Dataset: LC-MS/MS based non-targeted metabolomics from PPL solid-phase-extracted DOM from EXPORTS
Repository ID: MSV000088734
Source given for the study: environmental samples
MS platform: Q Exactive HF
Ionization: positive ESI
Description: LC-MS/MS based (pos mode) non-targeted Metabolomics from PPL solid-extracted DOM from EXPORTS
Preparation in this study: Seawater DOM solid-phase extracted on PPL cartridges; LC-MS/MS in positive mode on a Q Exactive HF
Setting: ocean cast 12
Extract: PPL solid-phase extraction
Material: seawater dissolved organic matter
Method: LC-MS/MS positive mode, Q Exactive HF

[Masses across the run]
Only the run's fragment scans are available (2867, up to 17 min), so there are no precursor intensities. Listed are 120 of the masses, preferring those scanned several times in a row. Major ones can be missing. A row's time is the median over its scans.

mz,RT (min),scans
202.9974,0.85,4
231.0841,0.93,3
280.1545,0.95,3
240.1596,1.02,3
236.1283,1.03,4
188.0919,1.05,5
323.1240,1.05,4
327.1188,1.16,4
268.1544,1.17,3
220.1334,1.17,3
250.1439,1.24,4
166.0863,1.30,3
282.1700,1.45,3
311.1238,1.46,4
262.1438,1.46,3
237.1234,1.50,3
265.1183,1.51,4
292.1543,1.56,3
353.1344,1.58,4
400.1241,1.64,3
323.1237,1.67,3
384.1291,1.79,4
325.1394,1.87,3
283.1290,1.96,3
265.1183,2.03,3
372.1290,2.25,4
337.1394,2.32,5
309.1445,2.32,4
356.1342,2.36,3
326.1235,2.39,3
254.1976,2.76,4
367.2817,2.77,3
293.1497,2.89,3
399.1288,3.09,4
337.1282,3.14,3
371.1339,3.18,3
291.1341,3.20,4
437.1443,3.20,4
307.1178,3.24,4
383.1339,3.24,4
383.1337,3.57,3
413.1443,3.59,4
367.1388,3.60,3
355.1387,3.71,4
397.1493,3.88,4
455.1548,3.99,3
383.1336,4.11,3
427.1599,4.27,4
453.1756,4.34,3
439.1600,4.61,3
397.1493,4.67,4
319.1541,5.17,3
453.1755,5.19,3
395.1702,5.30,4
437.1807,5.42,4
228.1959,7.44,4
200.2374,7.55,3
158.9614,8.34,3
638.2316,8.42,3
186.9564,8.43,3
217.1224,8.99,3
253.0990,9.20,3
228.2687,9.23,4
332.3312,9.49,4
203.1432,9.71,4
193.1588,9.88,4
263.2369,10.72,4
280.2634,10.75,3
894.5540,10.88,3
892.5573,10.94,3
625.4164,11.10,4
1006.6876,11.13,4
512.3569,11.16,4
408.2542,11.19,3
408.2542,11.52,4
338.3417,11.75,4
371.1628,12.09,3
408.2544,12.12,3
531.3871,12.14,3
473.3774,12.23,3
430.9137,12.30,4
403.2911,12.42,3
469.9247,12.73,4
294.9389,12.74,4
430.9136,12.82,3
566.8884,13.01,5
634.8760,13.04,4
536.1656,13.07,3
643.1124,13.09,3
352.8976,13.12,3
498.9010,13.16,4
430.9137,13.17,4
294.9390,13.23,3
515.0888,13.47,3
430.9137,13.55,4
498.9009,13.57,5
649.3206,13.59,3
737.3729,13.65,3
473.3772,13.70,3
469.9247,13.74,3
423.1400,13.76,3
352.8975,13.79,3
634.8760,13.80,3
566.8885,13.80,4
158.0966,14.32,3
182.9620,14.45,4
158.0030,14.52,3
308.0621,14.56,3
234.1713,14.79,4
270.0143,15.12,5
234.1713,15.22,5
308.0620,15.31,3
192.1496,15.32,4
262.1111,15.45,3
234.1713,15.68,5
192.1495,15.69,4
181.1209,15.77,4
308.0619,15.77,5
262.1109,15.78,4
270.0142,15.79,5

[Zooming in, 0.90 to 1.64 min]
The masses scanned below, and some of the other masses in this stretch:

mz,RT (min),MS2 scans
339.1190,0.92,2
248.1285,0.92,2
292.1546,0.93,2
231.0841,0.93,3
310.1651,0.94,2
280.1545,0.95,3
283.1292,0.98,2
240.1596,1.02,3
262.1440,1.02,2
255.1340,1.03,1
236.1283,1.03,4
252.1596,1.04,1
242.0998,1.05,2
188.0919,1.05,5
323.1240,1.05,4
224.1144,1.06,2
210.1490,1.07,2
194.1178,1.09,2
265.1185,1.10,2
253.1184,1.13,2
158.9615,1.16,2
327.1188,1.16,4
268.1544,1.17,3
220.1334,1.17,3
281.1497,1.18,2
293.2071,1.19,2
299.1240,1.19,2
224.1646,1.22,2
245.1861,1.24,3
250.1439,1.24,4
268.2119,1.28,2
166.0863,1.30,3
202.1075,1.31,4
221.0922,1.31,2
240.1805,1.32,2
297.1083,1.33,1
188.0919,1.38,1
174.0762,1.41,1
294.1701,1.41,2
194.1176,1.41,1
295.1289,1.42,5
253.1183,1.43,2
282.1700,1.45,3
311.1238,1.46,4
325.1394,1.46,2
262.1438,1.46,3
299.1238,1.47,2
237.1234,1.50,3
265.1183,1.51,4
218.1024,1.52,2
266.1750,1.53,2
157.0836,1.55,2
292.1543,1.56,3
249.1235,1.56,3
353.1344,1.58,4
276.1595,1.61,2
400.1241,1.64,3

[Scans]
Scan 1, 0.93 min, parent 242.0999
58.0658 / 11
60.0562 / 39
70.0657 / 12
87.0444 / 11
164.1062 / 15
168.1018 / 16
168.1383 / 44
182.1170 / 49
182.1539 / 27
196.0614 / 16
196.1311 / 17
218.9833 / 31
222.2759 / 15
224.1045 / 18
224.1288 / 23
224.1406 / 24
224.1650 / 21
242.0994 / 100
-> Composition C9H17NNaO5+; not identified further. This ion alone may not settle the call.

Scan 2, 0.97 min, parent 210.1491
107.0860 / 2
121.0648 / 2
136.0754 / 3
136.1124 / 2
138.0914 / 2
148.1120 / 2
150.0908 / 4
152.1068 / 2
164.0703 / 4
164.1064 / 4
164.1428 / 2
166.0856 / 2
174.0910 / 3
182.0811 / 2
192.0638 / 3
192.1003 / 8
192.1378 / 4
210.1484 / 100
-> Ion C12H20NO2+, likely [M+H]+ of C12H19NO2; structure open.

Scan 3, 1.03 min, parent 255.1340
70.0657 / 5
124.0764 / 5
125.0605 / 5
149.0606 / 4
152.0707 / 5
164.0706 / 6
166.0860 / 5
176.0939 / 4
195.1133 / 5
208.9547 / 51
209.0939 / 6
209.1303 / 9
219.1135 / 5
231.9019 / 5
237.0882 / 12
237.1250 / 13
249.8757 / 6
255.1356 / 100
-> Tentative composition C12H19N2O4+.

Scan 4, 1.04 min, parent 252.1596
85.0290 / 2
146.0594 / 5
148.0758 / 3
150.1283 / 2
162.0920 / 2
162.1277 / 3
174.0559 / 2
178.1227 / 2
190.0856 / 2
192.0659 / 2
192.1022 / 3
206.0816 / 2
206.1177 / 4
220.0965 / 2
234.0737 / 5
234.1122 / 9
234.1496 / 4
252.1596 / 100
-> Ion C14H22NO3+, likely [M+H]+ of C14H21NO3; structure open.

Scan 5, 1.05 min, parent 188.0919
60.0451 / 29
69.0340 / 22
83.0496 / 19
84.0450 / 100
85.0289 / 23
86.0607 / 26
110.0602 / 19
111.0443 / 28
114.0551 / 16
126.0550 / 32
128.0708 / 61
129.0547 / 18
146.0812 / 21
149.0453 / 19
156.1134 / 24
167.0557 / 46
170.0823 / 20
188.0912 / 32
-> Composition C8H14NO4+; not identified further. Likely class: Organooxygen compounds.
Peak assignments: m/z 60.0451 C2H6NO+ (C6H8O3 lost); m/z 69.0340 C4H5O+ (C4H9NO3 lost); m/z 83.0496 C5H7O+ (C3H7NO3 lost); m/z 84.0450 C4H6NO+ (C4H8O3 lost); m/z 85.0289 C4H5O2+ (C4H9NO2 lost); m/z 86.0607 C4H8NO+ (C4H6O3 lost); m/z 110.0602 C6H8NO+ (C2H6O3 lost); m/z 111.0443 C6H7O2+ (C2H7NO2 lost); m/z 114.0551 C5H8NO2+ (C3H6O2 lost); m/z 126.0550 C6H8NO2+ (C2H6O2 lost); m/z 128.0708 C6H10NO2+ (C2H4O2 lost); m/z 129.0547 C6H9O3+ (C2H5NO lost); m/z 146.0812 C6H12NO3+ (C2H2O lost); m/z 170.0823 C8H12NO3+ (H2O lost); m/z 188.0912 C8H14NO4+ precursor

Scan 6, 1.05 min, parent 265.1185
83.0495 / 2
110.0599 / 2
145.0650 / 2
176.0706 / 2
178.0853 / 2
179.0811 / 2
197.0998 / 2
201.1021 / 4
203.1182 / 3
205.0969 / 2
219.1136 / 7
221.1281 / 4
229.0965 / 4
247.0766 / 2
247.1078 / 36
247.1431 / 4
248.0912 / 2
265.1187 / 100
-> Composition C13H17N2O4+; not identified further.
Peak assignments: m/z 83.0495 C5H7O+ (C8H10N2O3 lost); m/z 110.0599 C6H8NO+ (C7H9NO3 lost); m/z 145.0650 C10H9O+ (C3H8N2O3 lost); m/z 176.0706 C10H10NO2+ (C3H7NO2 lost); m/z 179.0811 C9H11N2O2+ (C4H6O2 lost); m/z 201.1021 C12H13N2O+ (CH2O2 + H2O lost); m/z 203.1182 C12H15N2O+ (CH2O3 lost); m/z 205.0969 C11H13N2O2+ (C2H4O2 lost); m/z 219.1136 C12H15N2O2+ (CH2O2 lost); m/z 247.1078 C13H15N2O3+ (H2O lost); m/z 265.1187 C13H17N2O4+ precursor

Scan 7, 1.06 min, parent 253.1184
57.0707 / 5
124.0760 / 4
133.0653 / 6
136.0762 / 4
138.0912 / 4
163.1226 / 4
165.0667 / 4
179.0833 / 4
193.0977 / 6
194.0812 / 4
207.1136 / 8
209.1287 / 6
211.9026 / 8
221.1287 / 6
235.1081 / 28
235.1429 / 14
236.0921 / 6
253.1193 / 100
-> Composition C12H17N2O4+; not identified further.
Peak assignments: m/z 57.0707 C4H9+ (C8H8N2O4 lost); m/z 124.0760 C7H10NO+ (C5H7NO3 lost); m/z 133.0653 C9H9O+ (C3H8N2O3 lost); m/z 136.0762 C8H10NO+ (C4H7NO3 lost); m/z 138.0912 C8H12NO+ (C4H5NO3 lost); m/z 163.1226 C10H15N2+ (C2H2O4 lost); m/z 165.0667 C8H9N2O2+ (C4H8O2 lost); m/z 193.0977 C10H13N2O2+ (C2H4O2 lost); m/z 194.0812 C10H12NO3+ (C2H5NO lost); m/z 207.1136 C11H15N2O2+ (CH2O2 lost); m/z 209.1287 C11H17N2O2+ (CO2 lost); m/z 235.1081 C12H15N2O3+ (H2O lost); m/z 236.0921 C12H14NO4+ (NH3 lost); m/z 253.1193 C12H17N2O4+ precursor

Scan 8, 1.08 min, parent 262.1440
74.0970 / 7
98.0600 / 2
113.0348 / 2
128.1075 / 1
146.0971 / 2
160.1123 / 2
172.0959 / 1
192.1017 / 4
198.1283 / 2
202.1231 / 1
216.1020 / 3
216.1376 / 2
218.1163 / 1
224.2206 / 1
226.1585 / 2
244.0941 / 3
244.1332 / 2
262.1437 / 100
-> Composition C15H20NO3+; not identified further.
Peak assignments: m/z 74.0970 C4H12N+ (C11H8O3 lost); m/z 98.0600 C5H8NO+ (C10H12O2 lost); m/z 128.1075 C7H14NO+ (C8H6O2 lost); m/z 146.0971 C10H12N+ (C5H8O3 lost); m/z 160.1123 C11H14N+ (C4H6O3 lost); m/z 192.1017 C11H14NO2+ (C4H6O lost); m/z 198.1283 C14H16N+ (CH2O2 + H2O lost); m/z 202.1231 C13H16NO+ (C2H4O2 lost); m/z 216.1020 C13H14NO2+ (C2H6O lost); m/z 244.1332 C15H18NO2+ (H2O lost); m/z 262.1437 C15H20NO3+ precursor

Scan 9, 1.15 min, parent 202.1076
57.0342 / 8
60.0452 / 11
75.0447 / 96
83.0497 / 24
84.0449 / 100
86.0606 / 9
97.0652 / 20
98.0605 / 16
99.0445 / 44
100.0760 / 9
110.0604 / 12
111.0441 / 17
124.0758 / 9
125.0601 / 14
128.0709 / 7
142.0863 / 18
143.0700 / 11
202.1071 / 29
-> Composition C9H16NO4+; not identified further.
Peak assignments: m/z 57.0342 C3H5O+ (C6H11NO3 lost); m/z 60.0452 C2H6NO+ (C7H10O3 lost); m/z 75.0447 C3H7O2+ (C6H9NO2 lost); m/z 83.0497 C5H7O+ (C4H9NO3 lost); m/z 84.0449 C4H6NO+ (C5H10O3 lost); m/z 86.0606 C4H8NO+ (C5H8O3 lost); m/z 97.0652 C6H9O+ (C3H7NO3 lost); m/z 98.0605 C5H8NO+ (C4H8O3 lost); m/z 99.0445 C5H7O2+ (C4H9NO2 lost); m/z 100.0760 C5H10NO+ (C4H6O3 lost); m/z 110.0604 C6H8NO+ (C3H8O3 lost); m/z 111.0441 C6H7O2+ (C3H9NO2 lost); m/z 124.0758 C7H10NO+ (C2H6O3 lost); m/z 125.0601 C7H9O2+ (C2H7NO2 lost); m/z 128.0709 C6H10NO2+ (C3H6O2 lost); m/z 142.0863 C7H12NO2+ (C2H4O2 lost); m/z 143.0700 C7H11O3+ (C2H5NO lost); m/z 202.1071 C9H16NO4+ precursor

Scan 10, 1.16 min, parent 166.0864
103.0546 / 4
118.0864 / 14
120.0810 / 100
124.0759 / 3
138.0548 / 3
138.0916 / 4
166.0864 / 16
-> Composition C9H12NO2+; not identified further.
Peak assignments: m/z 120.0810 C8H10N+ (CH2O2 lost); m/z 166.0864 C9H12NO2+ precursor

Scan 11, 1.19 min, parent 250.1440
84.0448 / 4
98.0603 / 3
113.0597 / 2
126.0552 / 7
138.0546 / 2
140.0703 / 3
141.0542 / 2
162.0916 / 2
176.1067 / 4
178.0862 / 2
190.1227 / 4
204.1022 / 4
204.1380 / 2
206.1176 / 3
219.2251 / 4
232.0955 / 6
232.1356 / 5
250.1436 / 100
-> Composition C14H20NO3+; not identified further.
Peak assignments: m/z 84.0448 C4H6NO+ (C10H14O2 lost); m/z 98.0603 C5H8NO+ (C9H12O2 lost); m/z 113.0597 C6H9O2+ (C8H11NO lost); m/z 126.0552 C6H8NO2+ (C8H12O lost); m/z 138.0546 C7H8NO2+ (C7H12O lost); m/z 140.0703 C7H10NO2+ (C7H10O lost); m/z 141.0542 C7H9O3+ (C7H11N lost); m/z 162.0916 C10H12NO+ (C4H8O2 lost); m/z 176.1067 C11H14NO+ (C3H6O2 lost); m/z 178.0862 C10H12NO2+ (C4H8O lost); m/z 190.1227 C12H16NO+ (C2H4O2 lost); m/z 204.1022 C12H14NO2+ (C2H6O lost); m/z 204.1380 C13H18NO+ (CH2O2 lost); m/z 206.1176 C12H16NO2+ (C2H4O lost); m/z 250.1436 C14H20NO3+ precursor

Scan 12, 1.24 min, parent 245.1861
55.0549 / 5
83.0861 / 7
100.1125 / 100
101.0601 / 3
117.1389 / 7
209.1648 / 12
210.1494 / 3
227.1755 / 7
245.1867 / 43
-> Ion C12H25N2O3+, likely [M+H]+ of C12H24N2O3; structure open.
Structure candidates for C12H24N2O3 [M+H]+, most likely first: 6-(6-aminohexylamino)-6-oxohexanoic acid, NCCCCCCNC(=O)CCCCC(=O)O (in silico): 0.22; none of these: 0.78
Peak assignments: m/z 55.0549 C4H7+ (C8H18N2O3 lost); m/z 83.0861 C6H11+ (C6H14N2O3 lost); m/z 100.1125 C6H14N+ (C6H11NO3 lost); m/z 117.1389 C6H17N2+ (C6H8O3 lost); m/z 209.1648 C12H21N2O+ (2 H2O lost); m/z 227.1755 C12H23N2O2+ (H2O lost); m/z 245.1867 C12H25N2O3+ precursor

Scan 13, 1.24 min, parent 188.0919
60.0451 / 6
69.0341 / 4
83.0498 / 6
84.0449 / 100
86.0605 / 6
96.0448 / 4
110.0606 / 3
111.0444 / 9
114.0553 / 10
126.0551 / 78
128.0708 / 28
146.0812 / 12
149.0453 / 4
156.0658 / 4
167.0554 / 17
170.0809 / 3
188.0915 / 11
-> Composition C8H14NO4+; not identified further.
Peak assignments: m/z 60.0451 C2H6NO+ (C6H8O3 lost); m/z 69.0341 C4H5O+ (C4H9NO3 lost); m/z 83.0498 C5H7O+ (C3H7NO3 lost); m/z 84.0449 C4H6NO+ (C4H8O3 lost); m/z 86.0605 C4H8NO+ (C4H6O3 lost); m/z 96.0448 C5H6NO+ (C3H8O3 lost); m/z 111.0444 C6H7O2+ (C2H7NO2 lost); m/z 114.0553 C5H8NO2+ (C3H6O2 lost); m/z 126.0551 C6H8NO2+ (C2H6O2 lost); m/z 128.0708 C6H10NO2+ (C2H4O2 lost); m/z 146.0812 C6H12NO3+ (C2H2O lost); m/z 156.0658 C7H10NO3+ (CH4O lost); m/z 188.0915 C8H14NO4+ precursor

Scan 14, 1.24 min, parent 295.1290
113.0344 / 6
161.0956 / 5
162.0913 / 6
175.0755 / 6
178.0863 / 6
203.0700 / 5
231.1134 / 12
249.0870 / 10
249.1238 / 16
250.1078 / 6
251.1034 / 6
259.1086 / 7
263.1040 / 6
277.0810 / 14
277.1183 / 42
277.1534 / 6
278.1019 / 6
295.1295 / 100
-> Composition C14H19N2O5+; not identified further.
Peak assignments: m/z 113.0344 C4H5N2O2+ (C10H14O3 lost); m/z 161.0956 C11H13O+ (C3H6N2O4 lost); m/z 162.0913 C10H12NO+ (C4H7NO4 lost); m/z 175.0755 C11H11O2+ (C3H8N2O3 lost); m/z 178.0863 C10H12NO2+ (C4H7NO3 lost); m/z 203.0700 C12H11O3+ (C2H8N2O2 lost); m/z 231.1134 C13H15N2O2+ (CH2O2 + H2O lost); m/z 249.0870 C12H13N2O4+ (C2H6O lost); m/z 249.1238 C13H17N2O3+ (CH2O2 lost); m/z 250.1078 C13H16NO4+ (CH3NO lost); m/z 251.1034 C12H15N2O4+ (C2H4O lost); m/z 259.1086 C14H15N2O3+ (2 H2O lost); m/z 263.1040 C13H15N2O4+ (CH4O lost); m/z 277.1183 C14H17N2O4+ (H2O lost); m/z 295.1295 C14H19N2O5+ precursor

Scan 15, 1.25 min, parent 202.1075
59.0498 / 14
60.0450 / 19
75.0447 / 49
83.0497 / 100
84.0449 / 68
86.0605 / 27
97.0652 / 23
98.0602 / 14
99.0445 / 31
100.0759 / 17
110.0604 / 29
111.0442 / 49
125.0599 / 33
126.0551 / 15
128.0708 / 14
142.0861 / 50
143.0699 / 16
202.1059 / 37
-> Composition C9H16NO4+; not identified further.
Peak assignments: m/z 59.0498 C3H7O+ (C6H9NO3 lost); m/z 60.0450 C2H6NO+ (C7H10O3 lost); m/z 75.0447 C3H7O2+ (C6H9NO2 lost); m/z 83.0497 C5H7O+ (C4H9NO3 lost); m/z 84.0449 C4H6NO+ (C5H10O3 lost); m/z 86.0605 C4H8NO+ (C5H8O3 lost); m/z 97.0652 C6H9O+ (C3H7NO3 lost); m/z 98.0602 C5H8NO+ (C4H8O3 lost); m/z 99.0445 C5H7O2+ (C4H9NO2 lost); m/z 100.0759 C5H10NO+ (C4H6O3 lost); m/z 110.0604 C6H8NO+ (C3H8O3 lost); m/z 111.0442 C6H7O2+ (C3H9NO2 lost); m/z 125.0599 C7H9O2+ (C2H7NO2 lost); m/z 126.0551 C6H8NO2+ (C3H8O2 lost); m/z 128.0708 C6H10NO2+ (C3H6O2 lost); m/z 142.0861 C7H12NO2+ (C2H4O2 lost); m/z 143.0699 C7H11O3+ (C2H5NO lost); m/z 202.1059 C9H16NO4+ precursor

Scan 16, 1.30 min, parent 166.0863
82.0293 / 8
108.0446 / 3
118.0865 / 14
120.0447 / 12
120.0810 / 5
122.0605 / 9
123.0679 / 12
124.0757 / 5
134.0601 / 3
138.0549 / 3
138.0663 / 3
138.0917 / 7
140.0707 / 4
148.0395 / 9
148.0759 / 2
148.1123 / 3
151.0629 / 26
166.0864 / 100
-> Composition C9H12NO2+; not identified further.
Peak assignments: m/z 82.0293 C4H4NO+ (C5H8O lost); m/z 108.0446 C6H6NO+ (C3H6O lost); m/z 120.0447 C7H6NO+ (C2H6O lost); m/z 120.0810 C8H10N+ (CH2O2 lost); m/z 122.0605 C7H8NO+ (C2H4O lost); m/z 123.0679 C7H9NO+•; m/z 124.0757 C7H10NO+ (C2H2O lost); m/z 134.0601 C8H8NO+ (CH4O lost); m/z 138.0549 C7H8NO2+ (C2H4 lost); m/z 138.0917 C8H12NO+ (CO lost); m/z 140.0707 C7H10NO2+ (C2H2 lost); m/z 148.0759 C9H10NO+ (H2O lost); m/z 151.0629 C8H9NO2+•; m/z 166.0864 C9H12NO2+ precursor

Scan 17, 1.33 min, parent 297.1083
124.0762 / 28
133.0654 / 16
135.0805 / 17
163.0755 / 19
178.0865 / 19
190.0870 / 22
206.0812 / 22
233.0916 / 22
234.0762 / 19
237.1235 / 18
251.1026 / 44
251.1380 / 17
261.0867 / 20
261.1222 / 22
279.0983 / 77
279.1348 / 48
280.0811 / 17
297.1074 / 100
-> Composition C13H17N2O6+; not identified further.
Structure candidates for C13H16N2O6 [M+H]+, most likely first: O=C(O)CCCN=CC=C1C=C(C(=O)O)NC(C(=O)O)C1: 0.06; O=C(O)CC12OC3C=CCCNC3C1C(=O)NC2C(=O)O: 0.04; NC(Cc1ccc(O)cc1C(=O)C(N)CC(=O)O)C(=O)O: 0.04; O=C(O)CCC(N=CC=C1C=C(C(=O)O)NCC1)C(=O)O: 0.03; none of these: 0.83
Peak assignments: m/z 124.0762 C7H10NO+ (C6H7NO5 lost); m/z 133.0654 C9H9O+ (C4H8N2O5 lost); m/z 135.0805 C9H11O+ (C4H6N2O5 lost); m/z 163.0755 C10H11O2+ (C3H6N2O4 lost); m/z 178.0865 C10H12NO2+ (C3H5NO4 lost); m/z 190.0870 C11H12NO2+ (C2H5NO4 lost); m/z 206.0812 C11H12NO3+ (C2H5NO3 lost); m/z 234.0762 C12H12NO4+ (CH5NO2 lost); m/z 251.1026 C12H15N2O4+ (CH2O2 lost); m/z 279.0983 C13H15N2O5+ (H2O lost); m/z 297.1074 C13H17N2O6+ precursor

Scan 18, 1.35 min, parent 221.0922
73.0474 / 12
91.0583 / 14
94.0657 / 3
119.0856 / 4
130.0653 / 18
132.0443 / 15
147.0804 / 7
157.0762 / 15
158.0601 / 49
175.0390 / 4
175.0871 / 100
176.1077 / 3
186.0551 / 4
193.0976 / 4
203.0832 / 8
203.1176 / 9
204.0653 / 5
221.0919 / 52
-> Composition C11H13N2O3+; not identified further.
Peak assignments: m/z 130.0653 C9H8N+ (C2H5NO3 lost); m/z 132.0443 C8H6NO+ (C3H7NO2 lost); m/z 147.0804 C10H11O+ (CH2N2O2 lost); m/z 157.0762 C10H9N2+ (CH2O2 + H2O lost); m/z 158.0601 C10H8NO+ (CH5NO2 lost); m/z 175.0390 C10H7O3+ (CH6N2 lost); m/z 175.0871 C10H11N2O+ (CH2O2 lost); m/z 204.0653 C11H10NO3+ (NH3 lost); m/z 221.0919 C11H13N2O3+ precursor

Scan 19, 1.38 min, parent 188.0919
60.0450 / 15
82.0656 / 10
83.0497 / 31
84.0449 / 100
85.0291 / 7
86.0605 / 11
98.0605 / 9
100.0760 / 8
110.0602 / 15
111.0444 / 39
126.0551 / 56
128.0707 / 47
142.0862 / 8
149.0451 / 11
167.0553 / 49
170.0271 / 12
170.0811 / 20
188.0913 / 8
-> Composition C8H14NO4+; not identified further. Likely class: Organooxygen compounds.
Peak assignments: m/z 60.0450 C2H6NO+ (C6H8O3 lost); m/z 82.0656 C5H8N+ (C3H6O4 lost); m/z 83.0497 C5H7O+ (C3H7NO3 lost); m/z 84.0449 C4H6NO+ (C4H8O3 lost); m/z 85.0291 C4H5O2+ (C4H9NO2 lost); m/z 86.0605 C4H8NO+ (C4H6O3 lost); m/z 98.0605 C5H8NO+ (C3H6O3 lost); m/z 100.0760 C5H10NO+ (C3H4O3 lost); m/z 110.0602 C6H8NO+ (C2H6O3 lost); m/z 111.0444 C6H7O2+ (C2H7NO2 lost); m/z 126.0551 C6H8NO2+ (C2H6O2 lost); m/z 128.0707 C6H10NO2+ (C2H4O2 lost); m/z 142.0862 C7H12NO2+ (CH2O2 lost); m/z 170.0811 C8H12NO3+ (H2O lost); m/z 188.0913 C8H14NO4+ precursor

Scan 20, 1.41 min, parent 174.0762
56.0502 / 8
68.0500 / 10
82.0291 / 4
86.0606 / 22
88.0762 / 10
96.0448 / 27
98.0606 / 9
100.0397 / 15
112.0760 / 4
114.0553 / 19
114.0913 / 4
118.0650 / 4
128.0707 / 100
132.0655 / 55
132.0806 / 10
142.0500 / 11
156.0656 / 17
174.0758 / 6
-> Ion C7H12NO4+, likely [M+H]+ of C7H11NO4; structure open.
Peak assignments: m/z 56.0502 C3H6N+ (C4H6O4 lost); m/z 68.0500 C4H6N+ (C3H6O4 lost); m/z 86.0606 C4H8NO+ (C3H4O3 lost); m/z 88.0762 C4H10NO+ (C3H2O3 lost); m/z 96.0448 C5H6NO+ (C2H6O3 lost); m/z 98.0606 C5H8NO+ (C2H4O3 lost); m/z 100.0397 C4H6NO2+ (C3H6O2 lost); m/z 114.0553 C5H8NO2+ (C2H4O2 lost); m/z 128.0707 C6H10NO2+ (CH2O2 lost); m/z 132.0655 C5H10NO3+ (C2H2O lost); m/z 142.0500 C6H8NO3+ (CH4O lost); m/z 156.0656 C7H10NO3+ (H2O lost); m/z 174.0758 C7H12NO4+ precursor

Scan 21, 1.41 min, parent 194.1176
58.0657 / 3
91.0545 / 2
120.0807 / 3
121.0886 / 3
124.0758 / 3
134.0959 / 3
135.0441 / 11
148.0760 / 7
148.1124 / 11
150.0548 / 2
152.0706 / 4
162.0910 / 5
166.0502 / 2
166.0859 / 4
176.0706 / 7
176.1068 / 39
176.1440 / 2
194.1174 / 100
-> Composition C11H16NO2+; not identified further.
Peak assignments: m/z 58.0657 C3H8N+ (C8H8O2 lost); m/z 91.0545 C7H7+ (C4H9NO2 lost); m/z 120.0807 C8H10N+ (C3H6O2 lost); m/z 124.0758 C7H10NO+ (C4H6O lost); m/z 134.0959 C9H12N+ (C2H4O2 lost); m/z 135.0441 C8H7O2+ (C3H9N lost); m/z 148.0760 C9H10NO+ (C2H6O lost); m/z 148.1124 C10H14N+ (CH2O2 lost); m/z 150.0548 C8H8NO2+ (C3H8 lost); m/z 152.0706 C8H10NO2+ (C3H6 lost); m/z 162.0910 C10H12NO+ (CH4O lost); m/z 166.0859 C9H12NO2+ (C2H4 lost); m/z 176.1068 C11H14NO+ (H2O lost); m/z 194.1174 C11H16NO2+ precursor

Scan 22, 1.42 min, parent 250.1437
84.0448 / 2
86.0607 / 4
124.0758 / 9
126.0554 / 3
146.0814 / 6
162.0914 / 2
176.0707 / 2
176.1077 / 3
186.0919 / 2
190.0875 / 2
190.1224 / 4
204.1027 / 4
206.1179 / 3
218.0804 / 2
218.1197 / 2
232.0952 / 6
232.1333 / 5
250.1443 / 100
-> Composition C14H20NO3+; not identified further.
Peak assignments: m/z 84.0448 C4H6NO+ (C10H14O2 lost); m/z 86.0607 C4H8NO+ (C10H12O2 lost); m/z 124.0758 C7H10NO+ (C7H10O2 lost); m/z 126.0554 C6H8NO2+ (C8H12O lost); m/z 146.0814 C6H12NO3+ (C8H8 lost); m/z 162.0914 C10H12NO+ (C4H8O2 lost); m/z 176.0707 C10H10NO2+ (C4H10O lost); m/z 176.1077 C11H14NO+ (C3H6O2 lost); m/z 186.0919 C12H12NO+; m/z 190.0875 C11H12NO2+ (C3H8O lost); m/z 190.1224 C12H16NO+ (C2H4O2 lost); m/z 204.1027 C12H14NO2+ (C2H6O lost); m/z 206.1179 C12H16NO2+ (C2H4O lost); m/z 232.1333 C14H18NO2+ (H2O lost); m/z 250.1443 C14H20NO3+ precursor

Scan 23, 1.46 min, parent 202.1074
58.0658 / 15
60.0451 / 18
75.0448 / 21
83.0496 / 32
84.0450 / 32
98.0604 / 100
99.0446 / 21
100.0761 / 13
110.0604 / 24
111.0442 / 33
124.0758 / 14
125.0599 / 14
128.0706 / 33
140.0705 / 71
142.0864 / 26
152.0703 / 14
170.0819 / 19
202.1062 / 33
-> Composition C9H16NO4+; not identified further.
Peak assignments: m/z 58.0658 C3H8N+ (C6H8O4 lost); m/z 60.0451 C2H6NO+ (C7H10O3 lost); m/z 75.0448 C3H7O2+ (C6H9NO2 lost); m/z 83.0496 C5H7O+ (C4H9NO3 lost); m/z 84.0450 C4H6NO+ (C5H10O3 lost); m/z 98.0604 C5H8NO+ (C4H8O3 lost); m/z 99.0446 C5H7O2+ (C4H9NO2 lost); m/z 100.0761 C5H10NO+ (C4H6O3 lost); m/z 110.0604 C6H8NO+ (C3H8O3 lost); m/z 111.0442 C6H7O2+ (C3H9NO2 lost); m/z 124.0758 C7H10NO+ (C2H6O3 lost); m/z 125.0599 C7H9O2+ (C2H7NO2 lost); m/z 128.0706 C6H10NO2+ (C3H6O2 lost); m/z 140.0705 C7H10NO2+ (C2H6O2 lost); m/z 142.0864 C7H12NO2+ (C2H4O2 lost); m/z 152.0703 C8H10NO2+; m/z 170.0819 C8H12NO3+ (CH4O lost); m/z 202.1062 C9H16NO4+ precursor

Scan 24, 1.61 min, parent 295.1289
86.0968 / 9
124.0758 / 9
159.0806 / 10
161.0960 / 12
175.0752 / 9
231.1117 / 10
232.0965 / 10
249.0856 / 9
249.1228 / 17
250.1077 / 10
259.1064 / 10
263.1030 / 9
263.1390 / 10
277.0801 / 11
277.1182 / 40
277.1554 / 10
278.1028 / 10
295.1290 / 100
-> Composition C14H19N2O5+; not identified further.
Structure candidates for C14H18N2O5 [M+H]+, most likely first: NC(=O)CCC(NC(Cc1ccccc1)C(=O)O)C(=O)O: 0.24; Aspartame, COC(=O)C(Cc1ccccc1)NC(=O)C(N)CC(=O)O: 0.06; none of these: 0.70
Peak assignments: m/z 86.0968 C5H12N+; m/z 124.0758 C7H10NO+ (C7H9NO4 lost); m/z 159.0806 C11H11O+ (C3H8N2O4 lost); m/z 161.0960 C11H13O+ (C3H6N2O4 lost); m/z 175.0752 C11H11O2+ (C3H8N2O3 lost); m/z 250.1077 C13H16NO4+ (CH3NO lost); m/z 263.1030 C13H15N2O4+ (CH4O lost); m/z 277.1182 C14H17N2O4+ (H2O lost); m/z 278.1028 C14H16NO5+ (NH3 lost); m/z 295.1290 C14H19N2O5+ precursor

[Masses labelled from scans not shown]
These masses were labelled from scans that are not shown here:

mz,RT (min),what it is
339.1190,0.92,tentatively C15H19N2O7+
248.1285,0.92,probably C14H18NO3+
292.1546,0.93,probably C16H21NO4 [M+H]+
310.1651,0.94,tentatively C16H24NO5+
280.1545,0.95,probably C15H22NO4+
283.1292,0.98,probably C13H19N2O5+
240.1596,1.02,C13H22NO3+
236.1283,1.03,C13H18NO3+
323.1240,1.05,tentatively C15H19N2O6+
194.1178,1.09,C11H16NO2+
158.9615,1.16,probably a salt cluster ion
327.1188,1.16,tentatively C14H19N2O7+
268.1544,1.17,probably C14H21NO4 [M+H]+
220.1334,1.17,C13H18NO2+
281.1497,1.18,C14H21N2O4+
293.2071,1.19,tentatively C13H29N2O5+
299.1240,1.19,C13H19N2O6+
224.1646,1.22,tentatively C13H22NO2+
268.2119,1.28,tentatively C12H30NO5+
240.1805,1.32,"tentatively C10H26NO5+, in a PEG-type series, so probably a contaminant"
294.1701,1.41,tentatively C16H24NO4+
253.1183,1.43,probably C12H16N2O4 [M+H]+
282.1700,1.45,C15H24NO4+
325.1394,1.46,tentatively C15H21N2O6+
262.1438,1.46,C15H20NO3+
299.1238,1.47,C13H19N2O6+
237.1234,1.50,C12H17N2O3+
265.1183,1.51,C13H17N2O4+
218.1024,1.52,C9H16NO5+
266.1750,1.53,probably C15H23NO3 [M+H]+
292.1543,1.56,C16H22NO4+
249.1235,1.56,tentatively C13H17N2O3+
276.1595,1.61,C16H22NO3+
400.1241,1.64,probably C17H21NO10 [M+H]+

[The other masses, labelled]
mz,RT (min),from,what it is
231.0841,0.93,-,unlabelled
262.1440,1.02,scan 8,C15H20NO3+
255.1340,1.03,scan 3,tentatively C12H19N2O4+
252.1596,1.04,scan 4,probably C14H21NO3 [M+H]+
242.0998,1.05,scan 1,probably C9H17NNaO5+
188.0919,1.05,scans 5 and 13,C8H14NO4+
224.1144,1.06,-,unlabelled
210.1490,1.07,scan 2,probably C12H19NO2 [M+H]+
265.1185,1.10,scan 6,C13H17N2O4+
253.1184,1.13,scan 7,C12H17N2O4+
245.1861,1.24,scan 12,probably C12H24N2O3 [M+H]+
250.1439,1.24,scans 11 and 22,C14H20NO3+
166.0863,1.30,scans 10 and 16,C9H12NO2+
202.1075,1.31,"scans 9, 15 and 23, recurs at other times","C9H16NO4+ (perhaps background, or a peak's tail)"
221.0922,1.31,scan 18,C11H13N2O3+
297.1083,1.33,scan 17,C13H17N2O6+
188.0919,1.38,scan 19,C8H14NO4+
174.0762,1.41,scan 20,probably C7H11NO4 [M+H]+
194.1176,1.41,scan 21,C11H16NO2+
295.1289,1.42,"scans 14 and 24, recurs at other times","C14H19N2O5+ (perhaps background, or a peak's tail)"
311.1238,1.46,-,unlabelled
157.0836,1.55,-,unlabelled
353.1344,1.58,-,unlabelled